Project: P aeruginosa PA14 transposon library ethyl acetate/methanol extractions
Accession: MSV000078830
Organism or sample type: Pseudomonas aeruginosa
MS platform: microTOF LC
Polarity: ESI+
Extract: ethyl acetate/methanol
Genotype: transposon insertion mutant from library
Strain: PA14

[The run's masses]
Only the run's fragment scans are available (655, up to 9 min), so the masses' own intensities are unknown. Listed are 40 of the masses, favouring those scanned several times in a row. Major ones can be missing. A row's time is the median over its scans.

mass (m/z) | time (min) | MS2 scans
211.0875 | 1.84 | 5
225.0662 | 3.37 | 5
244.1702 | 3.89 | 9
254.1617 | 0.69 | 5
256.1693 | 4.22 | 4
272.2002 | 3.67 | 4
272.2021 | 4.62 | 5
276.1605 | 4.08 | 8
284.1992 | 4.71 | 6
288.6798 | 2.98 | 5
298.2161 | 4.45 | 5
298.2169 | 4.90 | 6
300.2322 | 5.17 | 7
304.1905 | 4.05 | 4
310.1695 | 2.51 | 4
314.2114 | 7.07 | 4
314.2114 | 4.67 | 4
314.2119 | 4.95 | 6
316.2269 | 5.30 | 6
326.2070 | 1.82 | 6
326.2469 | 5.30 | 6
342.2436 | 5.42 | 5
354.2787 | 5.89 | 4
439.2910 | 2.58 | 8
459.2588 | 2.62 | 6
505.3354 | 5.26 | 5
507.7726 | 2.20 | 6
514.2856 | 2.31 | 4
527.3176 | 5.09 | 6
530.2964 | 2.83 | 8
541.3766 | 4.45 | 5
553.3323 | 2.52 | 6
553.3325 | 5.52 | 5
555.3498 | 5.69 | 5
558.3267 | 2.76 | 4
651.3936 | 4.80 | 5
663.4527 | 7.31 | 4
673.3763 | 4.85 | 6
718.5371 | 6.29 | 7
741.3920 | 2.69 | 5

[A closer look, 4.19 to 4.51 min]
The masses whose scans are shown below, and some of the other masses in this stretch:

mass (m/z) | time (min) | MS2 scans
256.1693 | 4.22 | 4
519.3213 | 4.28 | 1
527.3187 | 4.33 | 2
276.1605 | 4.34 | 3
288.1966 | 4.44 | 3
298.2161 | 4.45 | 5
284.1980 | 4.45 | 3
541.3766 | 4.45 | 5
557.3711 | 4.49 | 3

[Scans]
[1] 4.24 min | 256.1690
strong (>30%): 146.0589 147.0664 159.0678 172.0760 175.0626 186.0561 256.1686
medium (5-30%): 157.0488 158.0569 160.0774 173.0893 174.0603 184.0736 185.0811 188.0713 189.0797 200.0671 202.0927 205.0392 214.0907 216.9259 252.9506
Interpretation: The ion is C17H22NO+. Class: Quinolines and derivatives. Possibly formed in the source.
Peak formulas, by exact mass: 146.0589: C9H8NO+ (loss of C8H14) | 160.0774: C10H10NO+ (loss of C7H12) | 172.0760: C11H10NO+ (loss of C6H12) | 256.1686: C17H22NO+ (precursor)

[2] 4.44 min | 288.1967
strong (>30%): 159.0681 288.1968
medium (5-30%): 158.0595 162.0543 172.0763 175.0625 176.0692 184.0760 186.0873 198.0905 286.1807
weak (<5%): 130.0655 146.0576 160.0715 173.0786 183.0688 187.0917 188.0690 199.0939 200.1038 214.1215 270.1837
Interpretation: The ion is C18H26NO2+.
Peak formulas, by exact mass: 130.0655: C9H8N+ (loss of C9H18O2) | 158.0595: C10H8NO+ (loss of C8H18O) | 162.0543: C9H8NO2+ (loss of C9H18) | 172.0763: C11H10NO+ (loss of C7H16O) | 176.0692: C10H10NO2+ (loss of C8H16) | 188.0690: C11H10NO2+ (loss of C7H16) | 214.1215: C14H16NO+ (loss of C4H10O) | 270.1837: C18H24NO+ (loss of H2O) | 288.1968: C18H26NO2+ (precursor)

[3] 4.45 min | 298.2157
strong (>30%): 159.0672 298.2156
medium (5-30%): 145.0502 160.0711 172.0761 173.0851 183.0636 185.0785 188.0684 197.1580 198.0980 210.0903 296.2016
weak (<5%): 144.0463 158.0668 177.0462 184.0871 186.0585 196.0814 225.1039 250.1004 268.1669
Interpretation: C20H28NO+; most likely C20H27NO as [M+H]+. No structure assigned. Class: Quinolines and derivatives.
Structure candidates for C20H27NO [M+H]+, most likely first: 2-[(Z)-dec-5-enyl]-1-methylquinolin-4-one, CCCCC=CCCCCc1cc(=O)c2ccccc2n1C (0.10) | 2-undec-3-enyl-1H-quinolin-4-one, CCCCCCCC=CCCc1cc(=O)c2ccccc2[nH]1 (0.09) | 2-[(Z)-undec-4-enyl]-1H-quinolin-4-one, CCCCCCC=CCCCc1cc(=O)c2ccccc2[nH]1 (0.06) | not listed (0.75)
Peak formulas, by exact mass: 172.0761: C11H10NO+ (loss of C9H18) | 268.1669: C18H22NO+ (loss of C2H6) | 298.2156: C20H28NO+ (precursor)

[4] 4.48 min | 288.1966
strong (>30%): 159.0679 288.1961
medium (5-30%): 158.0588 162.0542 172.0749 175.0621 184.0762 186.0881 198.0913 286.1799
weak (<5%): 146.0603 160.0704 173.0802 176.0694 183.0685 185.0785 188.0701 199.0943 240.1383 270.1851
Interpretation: The ion is C18H26NO2+. Class: Quinolines and derivatives.
Peak formulas, by exact mass: 146.0603: C9H8NO+ (loss of C9H18O) | 158.0588: C10H8NO+ (loss of C8H18O) | 162.0542: C9H8NO2+ (loss of C9H18) | 172.0749: C11H10NO+ (loss of C7H16O) | 176.0694: C10H10NO2+ (loss of C8H16) | 188.0701: C11H10NO2+ (loss of C7H16) | 240.1383: C16H18NO+ | 270.1851: C18H24NO+ (loss of H2O) | 288.1961: C18H26NO2+ (precursor)

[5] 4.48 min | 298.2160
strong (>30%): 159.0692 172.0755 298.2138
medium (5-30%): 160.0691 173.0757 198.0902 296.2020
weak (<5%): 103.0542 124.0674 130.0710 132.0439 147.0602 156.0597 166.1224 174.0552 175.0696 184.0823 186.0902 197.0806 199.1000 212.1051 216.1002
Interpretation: C20H28NO+; most likely C20H27NO as [M+H]+. No structure assigned. Class: Quinolines and derivatives.
Structure candidates for C20H27NO [M+H]+, most likely first: 2-[(Z)-undec-4-enyl]-1H-quinolin-4-one, CCCCCCC=CCCCc1cc(=O)c2ccccc2[nH]1 (0.16) | 3-ethyl-2-non-1-enyl-1H-quinolin-4-one, CCCCCCCC=Cc1[nH]c2ccccc2c(=O)c1CC (0.03) | not listed (0.81)
Peak formulas, by exact mass: 103.0542: C8H7+ (loss of C12H21NO) | 132.0439: C8H6NO+ (loss of C12H22) | 166.1224: C10H16NO+ (loss of C10H12) | 172.0755: C11H10NO+ (loss of C9H18) | 186.0902: C12H12NO+ (loss of C8H16) | 198.0902: C13H12NO+ (loss of C7H16) | 212.1051: C14H14NO+ (loss of C6H14) | 298.2138: C20H28NO+ (precursor)

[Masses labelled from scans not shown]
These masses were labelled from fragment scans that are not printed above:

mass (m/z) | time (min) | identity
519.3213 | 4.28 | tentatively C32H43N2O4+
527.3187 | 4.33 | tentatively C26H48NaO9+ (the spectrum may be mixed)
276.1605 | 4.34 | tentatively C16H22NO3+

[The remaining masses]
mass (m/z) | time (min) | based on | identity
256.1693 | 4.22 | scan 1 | C17H22NO+
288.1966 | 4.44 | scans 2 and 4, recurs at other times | C18H26NO2+ (perhaps background, or a peak's tail)
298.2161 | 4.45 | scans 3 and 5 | probably C20H27NO [M+H]+
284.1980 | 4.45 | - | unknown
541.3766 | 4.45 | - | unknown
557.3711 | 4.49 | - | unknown